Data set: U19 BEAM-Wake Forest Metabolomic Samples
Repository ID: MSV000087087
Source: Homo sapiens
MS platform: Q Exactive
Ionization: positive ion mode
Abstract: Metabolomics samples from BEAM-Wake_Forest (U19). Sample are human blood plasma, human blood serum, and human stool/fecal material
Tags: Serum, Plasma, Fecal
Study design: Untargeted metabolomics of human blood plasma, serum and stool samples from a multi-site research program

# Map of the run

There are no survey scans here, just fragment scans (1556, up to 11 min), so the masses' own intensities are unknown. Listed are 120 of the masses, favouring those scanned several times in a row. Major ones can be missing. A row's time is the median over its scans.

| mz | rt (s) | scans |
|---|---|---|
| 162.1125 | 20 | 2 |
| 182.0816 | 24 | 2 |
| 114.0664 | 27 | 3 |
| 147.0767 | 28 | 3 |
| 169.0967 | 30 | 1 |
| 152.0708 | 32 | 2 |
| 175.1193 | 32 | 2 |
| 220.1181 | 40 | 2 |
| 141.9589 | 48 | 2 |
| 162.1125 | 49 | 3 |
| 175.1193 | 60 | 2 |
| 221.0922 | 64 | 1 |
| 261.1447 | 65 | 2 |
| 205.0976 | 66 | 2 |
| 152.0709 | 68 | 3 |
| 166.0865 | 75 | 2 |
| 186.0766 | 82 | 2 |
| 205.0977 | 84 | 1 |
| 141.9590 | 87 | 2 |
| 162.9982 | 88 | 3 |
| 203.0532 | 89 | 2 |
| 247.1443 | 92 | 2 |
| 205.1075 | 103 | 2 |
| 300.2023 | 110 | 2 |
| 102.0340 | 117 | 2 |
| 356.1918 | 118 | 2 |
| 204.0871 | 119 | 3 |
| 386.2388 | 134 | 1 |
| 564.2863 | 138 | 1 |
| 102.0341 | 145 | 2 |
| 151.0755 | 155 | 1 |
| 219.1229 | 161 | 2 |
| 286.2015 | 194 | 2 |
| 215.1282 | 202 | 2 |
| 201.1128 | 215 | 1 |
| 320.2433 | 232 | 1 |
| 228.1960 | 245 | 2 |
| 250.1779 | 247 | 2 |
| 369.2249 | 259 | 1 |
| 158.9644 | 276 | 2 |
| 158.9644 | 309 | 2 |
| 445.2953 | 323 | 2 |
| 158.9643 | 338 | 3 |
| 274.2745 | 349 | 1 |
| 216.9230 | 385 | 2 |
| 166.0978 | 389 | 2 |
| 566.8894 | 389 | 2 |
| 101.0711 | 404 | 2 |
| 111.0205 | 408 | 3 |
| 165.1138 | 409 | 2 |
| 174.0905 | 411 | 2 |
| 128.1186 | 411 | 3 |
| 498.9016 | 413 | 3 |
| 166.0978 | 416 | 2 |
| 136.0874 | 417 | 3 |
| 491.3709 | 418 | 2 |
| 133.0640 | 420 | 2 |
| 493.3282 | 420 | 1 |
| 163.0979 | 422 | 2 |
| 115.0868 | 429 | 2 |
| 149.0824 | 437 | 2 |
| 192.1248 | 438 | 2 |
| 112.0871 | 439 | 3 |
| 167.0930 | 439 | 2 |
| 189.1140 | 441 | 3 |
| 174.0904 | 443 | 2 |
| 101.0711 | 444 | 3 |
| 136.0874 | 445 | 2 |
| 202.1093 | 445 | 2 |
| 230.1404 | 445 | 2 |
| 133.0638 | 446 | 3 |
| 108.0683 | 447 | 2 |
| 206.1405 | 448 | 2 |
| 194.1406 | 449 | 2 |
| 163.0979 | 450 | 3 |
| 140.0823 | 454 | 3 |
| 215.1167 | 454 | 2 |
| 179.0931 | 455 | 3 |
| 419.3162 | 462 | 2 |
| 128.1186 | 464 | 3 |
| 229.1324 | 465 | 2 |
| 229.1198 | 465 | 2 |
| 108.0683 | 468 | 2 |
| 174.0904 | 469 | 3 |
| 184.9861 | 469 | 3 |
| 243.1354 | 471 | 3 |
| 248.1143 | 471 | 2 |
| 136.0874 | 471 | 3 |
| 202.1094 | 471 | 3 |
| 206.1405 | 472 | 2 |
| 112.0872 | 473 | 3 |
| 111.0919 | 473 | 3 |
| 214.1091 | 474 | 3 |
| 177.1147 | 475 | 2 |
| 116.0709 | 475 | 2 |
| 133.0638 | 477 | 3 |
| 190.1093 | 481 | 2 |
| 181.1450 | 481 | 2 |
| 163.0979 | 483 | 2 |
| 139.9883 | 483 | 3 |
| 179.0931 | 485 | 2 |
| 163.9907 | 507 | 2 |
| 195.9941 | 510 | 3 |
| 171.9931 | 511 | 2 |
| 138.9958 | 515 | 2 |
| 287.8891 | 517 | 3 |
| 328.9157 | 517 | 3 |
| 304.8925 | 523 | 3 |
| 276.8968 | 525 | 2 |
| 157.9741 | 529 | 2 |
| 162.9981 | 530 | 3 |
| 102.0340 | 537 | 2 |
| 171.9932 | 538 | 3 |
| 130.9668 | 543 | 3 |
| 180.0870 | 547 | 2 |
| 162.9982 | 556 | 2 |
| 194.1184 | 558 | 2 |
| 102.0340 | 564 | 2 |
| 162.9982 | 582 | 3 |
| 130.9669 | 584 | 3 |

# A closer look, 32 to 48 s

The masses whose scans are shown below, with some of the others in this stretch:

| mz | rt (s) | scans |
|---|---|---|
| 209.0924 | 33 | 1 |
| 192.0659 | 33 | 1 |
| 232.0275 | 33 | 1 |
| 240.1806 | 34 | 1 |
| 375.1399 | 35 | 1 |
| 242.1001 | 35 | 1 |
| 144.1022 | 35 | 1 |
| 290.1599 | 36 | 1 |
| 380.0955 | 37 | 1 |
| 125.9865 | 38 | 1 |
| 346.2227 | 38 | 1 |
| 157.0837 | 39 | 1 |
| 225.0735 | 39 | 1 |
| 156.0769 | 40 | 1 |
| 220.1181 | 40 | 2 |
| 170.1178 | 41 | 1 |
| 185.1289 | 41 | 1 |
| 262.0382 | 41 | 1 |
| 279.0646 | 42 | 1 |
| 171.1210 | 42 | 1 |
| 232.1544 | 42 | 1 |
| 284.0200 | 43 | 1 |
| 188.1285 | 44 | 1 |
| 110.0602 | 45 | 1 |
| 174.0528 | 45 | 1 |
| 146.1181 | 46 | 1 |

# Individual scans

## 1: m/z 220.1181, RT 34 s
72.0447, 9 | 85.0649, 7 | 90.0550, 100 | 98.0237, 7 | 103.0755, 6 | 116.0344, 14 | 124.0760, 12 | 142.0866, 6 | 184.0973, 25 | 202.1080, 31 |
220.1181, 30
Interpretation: [M+H]+, C9H17NO5, CC(C)(CO)C(O)C(=O)NCCC(=O)O, pantothenic acid [level 2].
Peak assignments:
- 220.1181 precursor
- 202.1080 C9H16NO4+ (loss of H2O)
- 184.0973 C9H14NO3+ (loss of 2 H2O)
- 142.0866 C7H12NO2+ (loss of C2H6O3)
- 124.0760 C7H10NO+
- 116.0344 C4H6NO3+ (loss of C5H12O2)
- 103.0755 C5H11O2+ (loss of C4H7NO3)
- 98.0237 C4H4NO2+
- 90.0550 C3H8NO2+ (loss of C6H10O3)
- 85.0649 C5H9O+ (loss of C4H9NO4)
- 72.0447 C3H6NO+ (loss of C6H12O4)

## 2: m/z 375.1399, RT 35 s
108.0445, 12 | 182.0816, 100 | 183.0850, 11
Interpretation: Tentatively COc1cc(NC(C)=O)ccc1OC1OC(C(=O)O)C(O)C(O)C1O or a related isomer (C15H19NO9, [M+NH4]+). Likely class: Organooxygen compounds.
Peak assignments:
- 182.0816 C9H12NO3+ (loss of C6H11NO6)
- 108.0445 C6H6NO+

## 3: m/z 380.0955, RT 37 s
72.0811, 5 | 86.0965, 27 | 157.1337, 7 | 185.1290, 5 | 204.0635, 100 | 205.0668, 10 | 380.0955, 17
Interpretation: Appears at about the same time as scan 2, and together they fit one molecule, C15H19NO9, as [M+NH4]+ there and [M+Na]+ here. Tentatively COc1cc(NC(C)=O)ccc1OC1OC(C(=O)O)C(O)C(O)C1O or a related isomer (C15H19NO9, [M+Na]+). This ion alone may not settle the call.
Peak assignments:
- 380.0955 precursor
- 204.0635 C9H11NNaO3+ (loss of C6H8O6)
- 86.0965 C5H12N+
- 72.0811 C4H10N+

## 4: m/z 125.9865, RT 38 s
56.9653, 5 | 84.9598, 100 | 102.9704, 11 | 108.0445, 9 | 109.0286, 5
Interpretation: Likely calcium adduct ion: CaC3H4NO2+.

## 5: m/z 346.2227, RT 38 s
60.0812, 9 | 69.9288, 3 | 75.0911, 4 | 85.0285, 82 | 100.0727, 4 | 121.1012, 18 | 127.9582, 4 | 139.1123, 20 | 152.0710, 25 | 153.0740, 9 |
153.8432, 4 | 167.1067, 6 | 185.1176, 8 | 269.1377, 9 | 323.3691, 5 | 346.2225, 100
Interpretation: Fragments are those of a acylcarnitine. Mass fits CAR 10:1;O2, C17H31NO6, as [M+H]+.
Peak assignments:
- 346.2225 precursor
- 185.1176 C10H17O3+ (loss of C7H15NO3)
- 167.1067 C10H15O2+ (loss of C7H17NO4)
- 152.0710 C8H10NO2+
- 139.1123 C9H15O+
- 121.1012 C9H13+
- 85.0285 C4H5O2+
- 60.0812 C3H10N+

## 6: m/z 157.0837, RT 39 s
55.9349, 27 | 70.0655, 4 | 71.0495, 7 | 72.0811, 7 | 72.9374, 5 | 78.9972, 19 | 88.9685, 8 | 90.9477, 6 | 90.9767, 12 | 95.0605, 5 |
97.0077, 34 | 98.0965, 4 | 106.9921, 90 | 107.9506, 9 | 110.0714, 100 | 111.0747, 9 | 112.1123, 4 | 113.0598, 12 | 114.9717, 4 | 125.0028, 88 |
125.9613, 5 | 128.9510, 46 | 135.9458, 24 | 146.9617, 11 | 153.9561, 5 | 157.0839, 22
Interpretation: Tentative composition C6H14NaO3+. This scan alone may not settle the call. Much of the strong signal is not assigned to this ion.

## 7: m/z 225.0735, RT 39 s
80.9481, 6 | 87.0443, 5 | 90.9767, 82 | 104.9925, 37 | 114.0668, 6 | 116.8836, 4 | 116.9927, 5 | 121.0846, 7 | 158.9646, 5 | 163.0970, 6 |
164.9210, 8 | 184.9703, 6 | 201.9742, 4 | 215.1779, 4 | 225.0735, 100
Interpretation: Composition C9H14NaO5+; not identified further. This ion alone may not settle the call. Much of the strong signal is not assigned to this ion.

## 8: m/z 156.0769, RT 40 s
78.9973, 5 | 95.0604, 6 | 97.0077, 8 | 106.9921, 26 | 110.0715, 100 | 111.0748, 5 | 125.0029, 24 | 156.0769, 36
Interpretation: Best structure, with high confidence: histidine, NC(Cc1c[nH]cn1)C(=O)O (C6H9N3O2, [M+H]+). Likely class: Carboxylic acids and derivatives.
Structure candidates for C6H9N3O2 [M+H]+, most likely first:
- 0.94 histidine, NC(Cc1c[nH]cn1)C(=O)O
- 0.06 not listed
Peak assignments:
- 156.0769 precursor
- 110.0715 C5H8N3+ histidine immonium
- 95.0604 C5H7N2+ (loss of CH3NO2)

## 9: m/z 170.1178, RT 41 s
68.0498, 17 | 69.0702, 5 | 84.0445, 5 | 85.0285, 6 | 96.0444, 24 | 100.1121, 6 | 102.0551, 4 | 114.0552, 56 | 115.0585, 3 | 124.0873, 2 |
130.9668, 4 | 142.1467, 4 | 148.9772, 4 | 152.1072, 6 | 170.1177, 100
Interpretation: Composition C9H16NO2+; not identified further.
Peak assignments:
- 170.1177 precursor
- 152.1072 C9H14NO+ (loss of H2O)
- 114.0552 C5H8NO2+ (loss of C4H8)
- 102.0551 C4H8NO2+ (loss of C5H8)
- 100.1121 C6H14N+ (loss of C3H2O2)
- 96.0444 C5H6NO+ (loss of C4H10O)
- 85.0285 C4H5O2+ (loss of C5H11N)
- 84.0445 C4H6NO+ (loss of C5H10O)
- 69.0702 C5H9+ (loss of C4H7NO2)
- 68.0498 C4H6N+ (loss of C5H10O2)

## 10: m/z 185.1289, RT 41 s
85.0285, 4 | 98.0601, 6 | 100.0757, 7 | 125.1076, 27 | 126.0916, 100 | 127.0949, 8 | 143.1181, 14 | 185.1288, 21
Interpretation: Composition C9H17N2O2+; not identified further.
Peak assignments:
- 185.1288 precursor
- 143.1181 C7H15N2O+ (loss of C2H2O)
- 126.0916 C7H12NO+ (loss of C2H5NO)
- 125.1076 C7H13N2+ (loss of C2H4O2)
- 100.0757 C5H10NO+ (loss of C4H7NO)
- 98.0601 C5H8NO+ (loss of C4H9NO)
- 85.0285 C4H5O2+ (loss of C5H12N2)

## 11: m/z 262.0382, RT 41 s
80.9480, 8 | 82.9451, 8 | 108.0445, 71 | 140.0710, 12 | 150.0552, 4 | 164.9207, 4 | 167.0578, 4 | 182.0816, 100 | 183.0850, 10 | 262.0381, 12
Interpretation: Likely formula C9H11NO6S ([M+H]+, ion C9H12NO6S+).
Structure candidates for C9H11NO6S [M+H]+, most likely first:
- 0.28 (4-acetamido-2-methoxyphenyl) hydrogen sulfate, COc1cc(NC(C)=O)ccc1OS(=O)(=O)O
- 0.15 COc1ccc(NC(C)=O)cc1OS(=O)(=O)O (in silico)
- 0.57 not listed
Peak assignments:
- 262.0381 precursor
- 182.0816 C9H12NO3+ (loss of SO3)
- 150.0552 C8H8NO2+ (loss of CH4O4S)
- 140.0710 C7H10NO2+ (loss of C2H2O4S)
- 108.0445 C6H6NO+ (loss of C3H6O5S)

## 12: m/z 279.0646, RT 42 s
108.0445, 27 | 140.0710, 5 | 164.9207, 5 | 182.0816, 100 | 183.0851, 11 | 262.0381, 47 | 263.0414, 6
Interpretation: Comes out with scan 11, and together they fit one molecule, C9H11NO6S, as [M+H]+ there and [M+NH4]+ here. So this ion is probably C9H15N2O6S+.
Structure candidates for C9H11NO6S [M+NH4]+, most likely first:
- 0.17 (4-acetamido-2-methoxyphenyl) hydrogen sulfate, COc1cc(NC(C)=O)ccc1OS(=O)(=O)O
- 0.09 COc1ccc(NC(C)=O)cc1OS(=O)(=O)O (in silico)
- 0.04 2-methoxyacetaminophen sulfate, COc1cc(OS(=O)(=O)O)ccc1NC(C)=O
- 0.70 not listed
Peak assignments:
- 262.0381 C9H12NO6S+ (loss of NH3)
- 182.0816 C9H12NO3+ (loss of H3NO3S)
- 140.0710 C7H10NO2+ (loss of C2H5NO4S)
- 108.0445 C6H6NO+ (loss of C3H9NO5S)

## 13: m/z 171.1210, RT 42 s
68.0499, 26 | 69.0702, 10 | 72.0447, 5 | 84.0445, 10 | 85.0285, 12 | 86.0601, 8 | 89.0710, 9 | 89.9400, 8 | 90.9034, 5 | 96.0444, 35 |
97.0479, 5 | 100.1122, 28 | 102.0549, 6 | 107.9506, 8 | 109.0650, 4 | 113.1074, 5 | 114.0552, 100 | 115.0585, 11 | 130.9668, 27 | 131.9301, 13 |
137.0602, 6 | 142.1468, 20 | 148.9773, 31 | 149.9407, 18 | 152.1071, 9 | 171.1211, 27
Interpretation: Likely formula C9H15NO2 ([M+H]+, ion C9H16NO2+). The selected precursor is its M+1 isotope peak.

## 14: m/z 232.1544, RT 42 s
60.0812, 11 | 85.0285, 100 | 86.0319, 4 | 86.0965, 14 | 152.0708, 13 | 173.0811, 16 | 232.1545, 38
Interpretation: C11H21NO4, seen as [M+H]+: CAR 4:0.
Peak assignments:
- 232.1545 precursor
- 173.0811 C8H13O4+ (loss of C3H9N)
- 85.0285 C4H5O2+ (loss of C7H17NO2)
- 60.0812 C3H10N+ (loss of C8H12O4)

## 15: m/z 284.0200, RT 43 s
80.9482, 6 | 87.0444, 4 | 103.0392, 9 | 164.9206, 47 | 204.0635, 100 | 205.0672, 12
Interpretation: Elutes with scan 11, and together they fit one molecule, C9H11NO6S, as [M+H]+ there and [M+Na]+ here. The ion is then C9H11NNaO6S+.
Peak assignments:
- 204.0635 C9H11NNaO3+ (loss of SO3)
- 103.0392 C4H7O3+ (loss of C5H4NNaO3S)
- 87.0444 C4H7O2+ (loss of C5H4NNaO4S)

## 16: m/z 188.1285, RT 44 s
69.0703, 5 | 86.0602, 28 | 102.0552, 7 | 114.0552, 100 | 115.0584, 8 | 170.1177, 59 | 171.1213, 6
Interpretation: Likely formula C9H17NO3 ([M+H]+, ion C9H18NO3+).
Structure candidates for C9H17NO3 [M+H]+, most likely first:
- 0.17 4-(3-hydroxy-3-methylbutyl)morpholin-3-one, CC(C)(O)CCN1CCOCC1=O
- 0.83 not listed
Peak assignments:
- 170.1177 C9H16NO2+ (loss of H2O)
- 114.0552 C5H8NO2+ (loss of C4H10O)
- 102.0552 C4H8NO2+ (loss of C5H10O)
- 86.0602 C4H8NO+ (loss of C5H10O2)
- 69.0703 C5H9+ (loss of C4H9NO3)

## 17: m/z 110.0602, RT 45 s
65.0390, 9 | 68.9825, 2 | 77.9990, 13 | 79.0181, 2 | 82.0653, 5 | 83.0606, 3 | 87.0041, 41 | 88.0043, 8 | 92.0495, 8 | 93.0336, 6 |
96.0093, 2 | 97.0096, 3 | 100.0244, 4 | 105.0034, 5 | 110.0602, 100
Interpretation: Likely formula C6H7NO ([M+H]+, ion C6H8NO+).

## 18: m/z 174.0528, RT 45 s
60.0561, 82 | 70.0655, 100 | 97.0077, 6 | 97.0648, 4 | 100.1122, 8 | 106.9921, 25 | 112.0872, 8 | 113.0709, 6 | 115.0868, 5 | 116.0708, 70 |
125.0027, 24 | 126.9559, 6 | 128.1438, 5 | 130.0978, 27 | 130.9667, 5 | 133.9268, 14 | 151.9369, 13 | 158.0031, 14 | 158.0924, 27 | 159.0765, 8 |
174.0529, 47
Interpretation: Tentative composition C8H9NNaO2+. This ion alone may not settle the call.

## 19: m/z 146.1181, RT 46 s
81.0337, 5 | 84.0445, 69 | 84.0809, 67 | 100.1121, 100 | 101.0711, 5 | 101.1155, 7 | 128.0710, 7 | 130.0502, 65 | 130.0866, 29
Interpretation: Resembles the [M+H]+ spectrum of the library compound (CC(O)CNC(C)C(=O)O, m/z 148.0968); the precursor differs by +CH2 -O. So [M+H]+ of C7H15NO2. The formula is firmer than the structure.
Peak assignments:
- 130.0866 C6H12NO2+ (loss of CH4)
- 100.1121 C6H14N+ (loss of CH2O2)
- 84.0809 C5H10N+ (loss of C2H6O2)
- 84.0445 C4H6NO+

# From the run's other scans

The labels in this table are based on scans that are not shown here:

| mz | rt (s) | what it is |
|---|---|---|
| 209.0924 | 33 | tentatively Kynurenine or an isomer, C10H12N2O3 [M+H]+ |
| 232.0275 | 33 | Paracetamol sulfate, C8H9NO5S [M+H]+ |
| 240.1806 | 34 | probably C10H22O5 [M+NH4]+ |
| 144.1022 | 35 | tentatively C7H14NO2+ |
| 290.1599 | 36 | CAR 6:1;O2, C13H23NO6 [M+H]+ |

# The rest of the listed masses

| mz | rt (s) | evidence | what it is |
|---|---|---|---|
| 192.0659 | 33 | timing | probably [M+H-NH3]+ of the molecule that gives 209.0924 (tentatively Kynurenine or an isomer) |
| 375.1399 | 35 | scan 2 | tentatively COc1cc(NC(C)=O)ccc1OC1OC(C(=O)O)C(O)C(O)C1O or an isomer, C15H19NO9 [M+NH4]+ |
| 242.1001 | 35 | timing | probably [M+Na]+ of the molecule that gives 220.1181 (putatively pantothenic acid) |
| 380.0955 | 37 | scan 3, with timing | probably [M+Na]+ of the molecule that gives 375.1399 (tentatively COc1cc(NC(C)=O)ccc1OC1OC(C(=O)O)C(O)C(O)C1O or an isomer) |
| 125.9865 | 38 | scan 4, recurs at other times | probably a calcium adduct ion (perhaps background, or a peak's tail) |
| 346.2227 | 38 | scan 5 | CAR 10:1;O2, C17H31NO6 [M+H]+ |
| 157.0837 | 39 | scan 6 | tentatively C6H14NaO3+ (the spectrum may be mixed) |
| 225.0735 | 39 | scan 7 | probably C9H14NaO5+ (the spectrum may be mixed) |
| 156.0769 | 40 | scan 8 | histidine, C6H9N3O2 [M+H]+ |
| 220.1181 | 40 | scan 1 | putatively pantothenic acid, C9H17NO5 [M+H]+ |
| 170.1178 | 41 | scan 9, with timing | probably [M+H-H2O]+ of the molecule that gives 188.1285 (C9H17NO3) |
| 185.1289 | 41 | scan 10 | C9H17N2O2+ |
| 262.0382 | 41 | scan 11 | probably C9H11NO6S [M+H]+ |
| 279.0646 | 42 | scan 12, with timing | probably [M+NH4]+ of the molecule that gives 262.0382 (C9H11NO6S) |
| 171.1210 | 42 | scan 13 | perhaps an isotope peak of C9H16NO2+ |
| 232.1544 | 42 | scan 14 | putatively CAR 4:0, C11H21NO4 [M+H]+ |
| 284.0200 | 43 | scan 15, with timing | probably [M+Na]+ of the molecule that gives 262.0382 (C9H11NO6S) |
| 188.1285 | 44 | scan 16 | probably C9H17NO3 [M+H]+ |
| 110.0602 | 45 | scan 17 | probably C6H7NO [M+H]+ |
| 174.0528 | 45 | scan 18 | tentatively C8H9NNaO2+ |
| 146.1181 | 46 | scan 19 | probably C7H15NO2 [M+H]+ |

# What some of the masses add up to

- At 33 s, 2 masses probably come from one molecule, tentatively Kynurenine or an isomer (C10H12N2O3): 209.0924 [M+H]+ and 192.0659 [M+H-NH3]+.
- At 35 s, 2 masses probably come from one molecule, tentatively COc1cc(NC(C)=O)ccc1OC1OC(C(=O)O)C(O)C(O)C1O or an isomer (C15H19NO9): 375.1399 [M+NH4]+ and 380.0955 [M+Na]+.
- At 40 s, 2 masses probably come from one molecule, putatively pantothenic acid (C9H17NO5): 220.1181 [M+H]+ and 242.1001 [M+Na]+.
- At 41 s, 3 masses probably come from one molecule, C9H11NO6S: 262.0382 [M+H]+, 284.0200 [M+Na]+ and 279.0646 [M+NH4]+.
- At 44 s, 2 masses probably come from one molecule, C9H17NO3: 188.1285 [M+H]+ and 170.1178 [M+H-H2O]+.